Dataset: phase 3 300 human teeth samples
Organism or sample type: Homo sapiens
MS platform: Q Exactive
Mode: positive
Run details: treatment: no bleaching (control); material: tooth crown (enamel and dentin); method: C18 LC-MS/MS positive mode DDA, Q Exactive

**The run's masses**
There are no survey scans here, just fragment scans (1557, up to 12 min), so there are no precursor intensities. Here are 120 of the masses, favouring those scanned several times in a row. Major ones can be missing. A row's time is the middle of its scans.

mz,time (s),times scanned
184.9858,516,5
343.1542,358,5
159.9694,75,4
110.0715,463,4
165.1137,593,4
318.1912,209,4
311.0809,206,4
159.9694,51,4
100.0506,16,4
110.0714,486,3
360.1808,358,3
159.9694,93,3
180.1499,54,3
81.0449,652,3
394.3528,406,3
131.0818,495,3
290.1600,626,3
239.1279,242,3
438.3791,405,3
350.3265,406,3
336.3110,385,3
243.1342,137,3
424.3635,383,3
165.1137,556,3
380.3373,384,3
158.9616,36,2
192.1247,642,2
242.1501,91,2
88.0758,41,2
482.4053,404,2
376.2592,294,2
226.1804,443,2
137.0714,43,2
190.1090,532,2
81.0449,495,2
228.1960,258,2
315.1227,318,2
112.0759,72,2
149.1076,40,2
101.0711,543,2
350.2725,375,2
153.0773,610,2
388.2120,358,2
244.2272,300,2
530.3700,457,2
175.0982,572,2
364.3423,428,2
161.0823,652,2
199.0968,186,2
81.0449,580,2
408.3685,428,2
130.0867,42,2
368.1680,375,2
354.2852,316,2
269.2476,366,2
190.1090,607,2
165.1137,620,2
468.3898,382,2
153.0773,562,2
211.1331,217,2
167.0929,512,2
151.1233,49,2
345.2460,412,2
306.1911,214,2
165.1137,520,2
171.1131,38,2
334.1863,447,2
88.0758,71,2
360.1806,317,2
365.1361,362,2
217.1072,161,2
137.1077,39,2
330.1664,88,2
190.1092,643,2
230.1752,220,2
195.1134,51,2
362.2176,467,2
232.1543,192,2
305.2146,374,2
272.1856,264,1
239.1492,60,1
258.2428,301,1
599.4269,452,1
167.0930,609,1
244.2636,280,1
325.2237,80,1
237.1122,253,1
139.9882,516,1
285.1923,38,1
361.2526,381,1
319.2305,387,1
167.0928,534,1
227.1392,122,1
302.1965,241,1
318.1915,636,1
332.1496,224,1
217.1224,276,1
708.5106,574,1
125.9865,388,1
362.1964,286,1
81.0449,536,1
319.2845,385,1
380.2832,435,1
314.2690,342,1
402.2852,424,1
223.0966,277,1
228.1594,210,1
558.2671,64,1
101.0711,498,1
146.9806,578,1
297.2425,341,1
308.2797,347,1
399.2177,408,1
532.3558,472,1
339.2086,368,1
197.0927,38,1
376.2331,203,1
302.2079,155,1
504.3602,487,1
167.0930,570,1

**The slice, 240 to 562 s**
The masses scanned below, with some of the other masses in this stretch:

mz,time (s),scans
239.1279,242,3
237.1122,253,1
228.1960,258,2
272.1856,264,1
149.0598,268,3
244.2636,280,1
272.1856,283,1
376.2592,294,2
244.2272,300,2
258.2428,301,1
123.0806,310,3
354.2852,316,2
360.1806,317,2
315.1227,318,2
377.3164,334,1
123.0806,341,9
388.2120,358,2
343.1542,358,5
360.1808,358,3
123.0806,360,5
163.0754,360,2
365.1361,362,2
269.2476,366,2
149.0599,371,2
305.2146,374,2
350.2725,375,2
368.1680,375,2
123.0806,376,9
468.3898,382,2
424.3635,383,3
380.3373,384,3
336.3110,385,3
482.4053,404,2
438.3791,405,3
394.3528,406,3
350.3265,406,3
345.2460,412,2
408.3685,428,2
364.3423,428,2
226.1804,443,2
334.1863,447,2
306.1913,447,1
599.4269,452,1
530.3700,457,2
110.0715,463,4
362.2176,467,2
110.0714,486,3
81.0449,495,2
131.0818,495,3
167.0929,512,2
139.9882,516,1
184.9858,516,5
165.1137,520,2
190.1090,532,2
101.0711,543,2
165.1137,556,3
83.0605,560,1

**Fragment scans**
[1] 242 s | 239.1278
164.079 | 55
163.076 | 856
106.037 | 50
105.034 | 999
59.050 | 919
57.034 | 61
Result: C13H19O4+; most likely C13H18O4 as [M+H]+. No structure assigned.
Annotated peaks:
57.034 = C3H5O+
59.050 = C3H7O+
105.034 = C7H5O+
163.076 = C10H11O2+ loss of C3H8O2
Possible structures for C13H18O4 [M+H]+ (probability):
1-(1-hydroxypropan-2-yloxy)propan-2-yl benzoate, CC(CO)OCC(C)OC(=O)c1ccccc1 5%
3-(3-hydroxypropoxy)propyl benzoate, O=C(OCCCOCCCO)c1ccccc1 4%
1-(2-hydroxypropoxy)propan-2-yl benzoate, CC(O)COCC(C)OC(=O)c1ccccc1 3%
other 88%

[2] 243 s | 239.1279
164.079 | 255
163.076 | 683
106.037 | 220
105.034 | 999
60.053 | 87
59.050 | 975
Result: C13H19O4+; most likely C13H18O4 as [M+H]+. No structure assigned.
Annotated peaks:
59.050 = C3H7O+
105.034 = C7H5O+
163.076 = C10H11O2+ loss of C3H8O2
Possible structures for C13H18O4 [M+H]+ (probability):
1-(1-hydroxypropan-2-yloxy)propan-2-yl benzoate, CC(CO)OCC(C)OC(=O)c1ccccc1 5%
3-(3-hydroxypropoxy)propyl benzoate, O=C(OCCCOCCCO)c1ccccc1 4%
1-(2-hydroxypropoxy)propan-2-yl benzoate, CC(O)COCC(C)OC(=O)c1ccccc1 3%
other 88%

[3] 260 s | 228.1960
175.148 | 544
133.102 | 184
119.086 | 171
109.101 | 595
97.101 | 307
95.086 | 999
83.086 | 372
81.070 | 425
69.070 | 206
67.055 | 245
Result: The ion is C13H26NO2+.
Annotated peaks:
67.055 = C5H7+
69.070 = C5H9+
81.070 = C6H9+
83.086 = C6H11+
95.086 = C7H11+
97.101 = C7H13+
109.101 = C8H13+
119.086 = C9H11+
133.102 = C10H13+
175.148 = C13H19+ loss of 2 H2O + NH3

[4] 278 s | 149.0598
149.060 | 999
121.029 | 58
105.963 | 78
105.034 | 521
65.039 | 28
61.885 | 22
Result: C9H9O2+; most likely C9H8O2 as [M+H]+. No structure assigned.
Annotated peaks:
65.039 = C5H5+ loss of C4H4O2
105.034 = C7H5O+ loss of C2H4O
121.029 = C7H5O2+ loss of C2H4
149.060 = precursor
Possible structures for C9H8O2 [M+H]+ (probability):
Vinyl benzoate, C=COC(=O)c1ccccc1 38%
2,4-benzodioxepine, C1=c2ccccc2=COCO1 14%
other 48%

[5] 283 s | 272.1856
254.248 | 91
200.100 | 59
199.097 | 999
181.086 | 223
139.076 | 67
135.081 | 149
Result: C14H26NO4+; most likely C14H22O4 as [M+NH4]+. No structure assigned.
Annotated peaks:
135.081 = C9H11O+
139.076 = C8H11O2+
199.097 = C10H15O4+ loss of C4H11N

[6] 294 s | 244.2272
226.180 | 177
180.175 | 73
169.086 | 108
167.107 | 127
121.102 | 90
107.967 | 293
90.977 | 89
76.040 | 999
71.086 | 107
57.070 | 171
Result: C14H30NO2+; most likely C14H29NO2 as [M+H]+. No structure assigned. Likely class: Carboxylic acids and derivatives.
Annotated peaks:
57.070 = C4H9+
71.086 = C5H11+
76.040 = C2H6NO2+
121.102 = C9H13+
180.175 = C12H22N+
Possible structures for C14H29NO2 [M+H]+ (probability):
dodecyl 2-aminoacetate, CCCCCCCCCCCCOC(=O)CN 11%
other 89%

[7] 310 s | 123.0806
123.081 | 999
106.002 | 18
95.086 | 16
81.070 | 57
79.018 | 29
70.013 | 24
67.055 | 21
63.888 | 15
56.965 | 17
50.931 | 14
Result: The ion is C8H11O+.
Annotated peaks:
67.055 = C5H7+ loss of C3H4O
79.018 = C5H3O+ loss of C3H8
81.070 = C6H9+ loss of C2H2O
95.086 = C7H11+ loss of CO
123.081 = precursor
Possible structures for C8H10O [M+H]+ (probability):
1-methylbicyclo[2.2.1]hept-5-en-2-one, CC12C=CC(CC1=O)C2 11%
4-propan-2-ylidenecyclopent-2-en-1-one, CC(C)=C1C=CC(=O)C1 4%
2-[(E)-but-1-enyl]cycloprop-2-ene-1-carbaldehyde, CCC=CC1=CC1C=O 3%
other 82%

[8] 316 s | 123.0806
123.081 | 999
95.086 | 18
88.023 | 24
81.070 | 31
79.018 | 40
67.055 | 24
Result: The ion is C8H11O+. Possibly formed in the source.
Annotated peaks:
67.055 = C5H7+ loss of C3H4O
79.018 = C5H3O+ loss of C3H8
81.070 = C6H9+ loss of C2H2O
95.086 = C7H11+ loss of CO
123.081 = precursor

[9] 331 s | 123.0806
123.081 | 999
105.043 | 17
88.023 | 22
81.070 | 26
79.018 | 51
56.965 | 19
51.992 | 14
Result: C8H11O+; most likely C8H10O as [M+H]+. No structure assigned.
Annotated peaks:
79.018 = C5H3O+ loss of C3H8
81.070 = C6H9+ loss of C2H2O
123.081 = precursor

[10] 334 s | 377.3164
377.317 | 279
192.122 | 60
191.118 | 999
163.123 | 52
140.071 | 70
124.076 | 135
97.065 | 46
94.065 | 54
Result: Ion formula probably C23H41N2O2+.
Annotated peaks:
94.065 = C6H8N+
97.065 = C6H9O+
124.076 = C7H10NO+
140.071 = C7H10NO2+
163.123 = C10H15N2+
191.118 = C11H15N2O+
377.317 = precursor

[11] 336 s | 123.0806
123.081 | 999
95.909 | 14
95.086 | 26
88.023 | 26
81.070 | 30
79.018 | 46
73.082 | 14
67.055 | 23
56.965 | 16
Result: C8H11O+; most likely C8H10O as [M+H]+. No structure assigned.
Annotated peaks:
67.055 = C5H7+ loss of C3H4O
79.018 = C5H3O+ loss of C3H8
81.070 = C6H9+ loss of C2H2O
95.086 = C7H11+ loss of CO
123.081 = precursor

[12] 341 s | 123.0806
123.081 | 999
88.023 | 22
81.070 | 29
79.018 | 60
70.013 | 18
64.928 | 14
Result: C8H11O+; most likely C8H10O as [M+H]+. No structure assigned.
Annotated peaks:
79.018 = C5H3O+ loss of C3H8
81.070 = C6H9+ loss of C2H2O
123.081 = precursor
Possible structures for C8H10O [M+H]+ (probability):
4-Methylbenzyl alcohol, Cc1ccc(CO)cc1 32%
9-oxabicyclo[4.2.1]nona-2,4-diene, C1=CC2CCC(C=C1)O2 4%
other 64%

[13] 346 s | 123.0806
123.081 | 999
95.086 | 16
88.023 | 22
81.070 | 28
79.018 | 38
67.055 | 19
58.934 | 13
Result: C8H11O+; most likely C8H10O as [M+H]+. No structure assigned.
Annotated peaks:
67.055 = C5H7+ loss of C3H4O
79.018 = C5H3O+ loss of C3H8
81.070 = C6H9+ loss of C2H2O
95.086 = C7H11+ loss of CO
123.081 = precursor
Possible structures for C8H10O [M+H]+ (probability):
4-Ethylphenol, CCc1ccc(O)cc1 13%
1-Phenylethanol, CC(O)c1ccccc1 5%
2-Methylbenzyl alcohol, Cc1ccccc1CO 4%
2,6-Xylenol, Cc1cccc(C)c1O 3%
other 75%

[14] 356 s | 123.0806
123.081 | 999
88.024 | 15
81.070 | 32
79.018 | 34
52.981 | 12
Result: C8H11O+; most likely C8H10O as [M+H]+. No structure assigned.
Annotated peaks:
79.018 = C5H3O+ loss of C3H8
81.070 = C6H9+ loss of C2H2O
123.081 = precursor
Possible structures for C8H10O [M+H]+ (probability):
4-Methylbenzyl alcohol, Cc1ccc(CO)cc1 17%
7-methylidenebicyclo[2.2.1]heptan-2-one, C=C1C2CCC1C(=O)C2 3%
other 80%

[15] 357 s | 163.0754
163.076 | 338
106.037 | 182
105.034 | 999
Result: The ion is C10H11O2+. Possibly formed in the source.
Annotated peaks:
105.034 = C7H5O+ loss of C3H6O
163.076 = precursor

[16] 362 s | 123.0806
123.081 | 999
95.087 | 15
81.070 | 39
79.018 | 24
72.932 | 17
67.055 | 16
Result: C8H11O+; most likely C8H10O as [M+H]+. No structure assigned.
Annotated peaks:
67.055 = C5H7+ loss of C3H4O
79.018 = C5H3O+ loss of C3H8
81.070 = C6H9+ loss of C2H2O
95.087 = C7H11+ loss of CO
123.081 = precursor
Possible structures for C8H10O [M+H]+ (probability):
4-propan-2-ylidenecyclopent-2-en-1-one, CC(C)=C1C=CC(=O)C1 5%
2-[(1R,2S,5R)-2-bicyclo[3.1.0]hex-3-enyl]acetaldehyde, O=CCC1C=CC2CC12 5%
2-(2-bicyclo[3.1.0]hexanylidene)acetaldehyde, O=CC=C1CCC2CC12 4%
2-[(E)-but-1-enyl]cycloprop-2-ene-1-carbaldehyde, CCC=CC1=CC1C=O 3%
other 83%

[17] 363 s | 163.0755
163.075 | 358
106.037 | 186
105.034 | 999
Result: The ion is C10H11O2+. Possibly formed in the source.
Annotated peaks:
105.034 = C7H5O+ loss of C3H6O
163.075 = precursor

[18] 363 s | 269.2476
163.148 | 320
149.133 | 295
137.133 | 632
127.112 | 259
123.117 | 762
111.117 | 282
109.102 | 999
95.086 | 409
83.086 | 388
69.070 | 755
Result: C17H33O2+; most likely C17H32O2 as [M+H]+. No structure assigned.
Annotated peaks:
69.070 = C5H9+
83.086 = C6H11+
95.086 = C7H11+
109.102 = C8H13+
111.117 = C8H15+
123.117 = C9H15+
127.112 = C8H15O+
137.133 = C10H17+
Possible structures for C17H32O2 [M+H]+ (probability):
CC(O)CC1C(C)(O)CCC2C(C)(C)CCCC21C 16%
other 84%

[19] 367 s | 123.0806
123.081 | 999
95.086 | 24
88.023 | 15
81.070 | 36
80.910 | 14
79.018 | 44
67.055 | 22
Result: C8H11O+; most likely C8H10O as [M+H]+. No structure assigned.
Annotated peaks:
67.055 = C5H7+ loss of C3H4O
79.018 = C5H3O+ loss of C3H8
81.070 = C6H9+ loss of C2H2O
95.086 = C7H11+ loss of CO
123.081 = precursor
Possible structures for C8H10O [M+H]+ (probability):
4-Ethylphenol, CCc1ccc(O)cc1 6%
1-Phenylethanol, CC(O)c1ccccc1 5%
2-Methylbenzyl alcohol, Cc1ccccc1CO 4%
2,6-Xylenol, Cc1cccc(C)c1O 3%
other 82%

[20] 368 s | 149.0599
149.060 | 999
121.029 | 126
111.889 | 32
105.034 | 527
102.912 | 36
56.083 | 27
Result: C9H9O2+; most likely C9H8O2 as [M+H]+. No structure assigned.
Annotated peaks:
105.034 = C7H5O+ loss of C2H4O
121.029 = C7H5O2+ loss of C2H4
149.060 = precursor
Possible structures for C9H8O2 [M+H]+ (probability):
Vinyl benzoate, C=COC(=O)c1ccccc1 38%
2,4-benzodioxepine, C1=c2ccccc2=COCO1 5%
other 57%

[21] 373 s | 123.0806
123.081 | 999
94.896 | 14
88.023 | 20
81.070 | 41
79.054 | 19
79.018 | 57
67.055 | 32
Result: C8H11O+; most likely C8H10O as [M+H]+. No structure assigned.
Annotated peaks:
67.055 = C5H7+ loss of C3H4O
79.018 = C5H3O+ loss of C3H8
79.054 = C6H7+ loss of C2H4O
81.070 = C6H9+ loss of C2H2O
123.081 = precursor
Possible structures for C8H10O [M+H]+ (probability):
Benzyl methyl ether, COCc1ccccc1 8%
4-Methylbenzyl alcohol, Cc1ccc(CO)cc1 4%
2-Phenylethanol, OCCc1ccccc1 3%
other 85%

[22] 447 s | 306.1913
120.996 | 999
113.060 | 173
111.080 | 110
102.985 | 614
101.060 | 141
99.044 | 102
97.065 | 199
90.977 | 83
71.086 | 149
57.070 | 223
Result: Ion formula probably C14H28NO6+. This spectrum alone may not be enough to confirm it. Much of the strong signal is not assigned to this ion.

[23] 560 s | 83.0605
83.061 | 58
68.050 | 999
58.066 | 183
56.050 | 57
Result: The ion is C4H7N2+.

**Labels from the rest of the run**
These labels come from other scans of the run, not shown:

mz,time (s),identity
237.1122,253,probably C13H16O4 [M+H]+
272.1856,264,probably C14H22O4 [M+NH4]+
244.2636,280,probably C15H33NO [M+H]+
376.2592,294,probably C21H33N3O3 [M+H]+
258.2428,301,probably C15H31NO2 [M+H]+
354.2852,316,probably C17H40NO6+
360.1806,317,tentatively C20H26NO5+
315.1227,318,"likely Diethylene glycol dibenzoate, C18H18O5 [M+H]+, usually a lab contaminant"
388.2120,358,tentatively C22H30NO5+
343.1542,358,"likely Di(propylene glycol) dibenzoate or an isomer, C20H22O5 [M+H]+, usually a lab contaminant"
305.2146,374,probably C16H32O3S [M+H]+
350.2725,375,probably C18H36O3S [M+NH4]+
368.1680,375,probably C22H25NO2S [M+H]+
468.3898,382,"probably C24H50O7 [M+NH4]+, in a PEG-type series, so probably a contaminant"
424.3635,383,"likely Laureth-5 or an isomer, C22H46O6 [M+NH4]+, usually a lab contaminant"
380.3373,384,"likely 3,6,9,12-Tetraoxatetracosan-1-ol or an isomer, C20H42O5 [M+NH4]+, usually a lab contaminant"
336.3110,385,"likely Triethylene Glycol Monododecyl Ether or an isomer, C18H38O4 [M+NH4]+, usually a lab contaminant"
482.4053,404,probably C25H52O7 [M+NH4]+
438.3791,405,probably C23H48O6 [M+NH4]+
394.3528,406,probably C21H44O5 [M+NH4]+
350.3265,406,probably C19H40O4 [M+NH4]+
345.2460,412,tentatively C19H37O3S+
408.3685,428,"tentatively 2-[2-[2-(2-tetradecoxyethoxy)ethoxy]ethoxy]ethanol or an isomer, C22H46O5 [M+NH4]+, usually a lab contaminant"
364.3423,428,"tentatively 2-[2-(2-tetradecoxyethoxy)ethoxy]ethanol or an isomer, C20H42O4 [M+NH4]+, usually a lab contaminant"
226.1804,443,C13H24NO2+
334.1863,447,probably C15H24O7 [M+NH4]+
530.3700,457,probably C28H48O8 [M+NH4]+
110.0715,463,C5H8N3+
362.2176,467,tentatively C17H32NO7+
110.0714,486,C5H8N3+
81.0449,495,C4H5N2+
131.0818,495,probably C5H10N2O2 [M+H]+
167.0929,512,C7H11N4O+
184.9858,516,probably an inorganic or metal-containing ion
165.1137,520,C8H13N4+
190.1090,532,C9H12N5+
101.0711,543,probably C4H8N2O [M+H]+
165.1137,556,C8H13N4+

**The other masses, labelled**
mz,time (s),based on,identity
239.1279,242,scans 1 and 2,probably C13H18O4 [M+H]+
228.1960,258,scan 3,C13H26NO2+
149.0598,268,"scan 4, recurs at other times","probably C9H8O2 [M+H]+ (perhaps background, or a peak's tail)"
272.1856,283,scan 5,probably C14H22O4 [M+NH4]+
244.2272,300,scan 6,probably C14H29NO2 [M+H]+
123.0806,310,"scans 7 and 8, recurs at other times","C8H11O+ (perhaps background, or a peak's tail)"
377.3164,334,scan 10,tentatively C23H41N2O2+
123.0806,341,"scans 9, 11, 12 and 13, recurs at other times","probably C8H10O [M+H]+ (perhaps background, or a peak's tail)"
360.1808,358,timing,"probably [M+NH4]+ of the molecule that gives 343.1542 (likely Di(propylene glycol) dibenzoate or an isomer), usually a lab contaminant"
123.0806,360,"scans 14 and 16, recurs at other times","probably C8H10O [M+H]+ (perhaps background, or a peak's tail)"
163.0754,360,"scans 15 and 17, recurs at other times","C10H11O2+ (perhaps background, or a peak's tail)"
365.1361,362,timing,"probably [M+Na]+ of the molecule that gives 343.1542 (likely Di(propylene glycol) dibenzoate or an isomer), usually a lab contaminant"
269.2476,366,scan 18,probably C17H32O2 [M+H]+
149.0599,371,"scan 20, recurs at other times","probably C9H8O2 [M+H]+ (perhaps background, or a peak's tail)"
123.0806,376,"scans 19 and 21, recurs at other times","probably C8H10O [M+H]+ (perhaps background, or a peak's tail)"
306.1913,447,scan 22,tentatively C14H28NO6+ (the spectrum may be mixed)
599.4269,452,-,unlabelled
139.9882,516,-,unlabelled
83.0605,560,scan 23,probably C4H7N2+

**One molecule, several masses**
- At 358 s, 3 masses probably come from one molecule, likely Di(propylene glycol) dibenzoate or an isomer (C20H22O5), usually a lab contaminant: 343.1542 [M+H]+, 365.1361 [M+Na]+ and 360.1808 [M+NH4]+.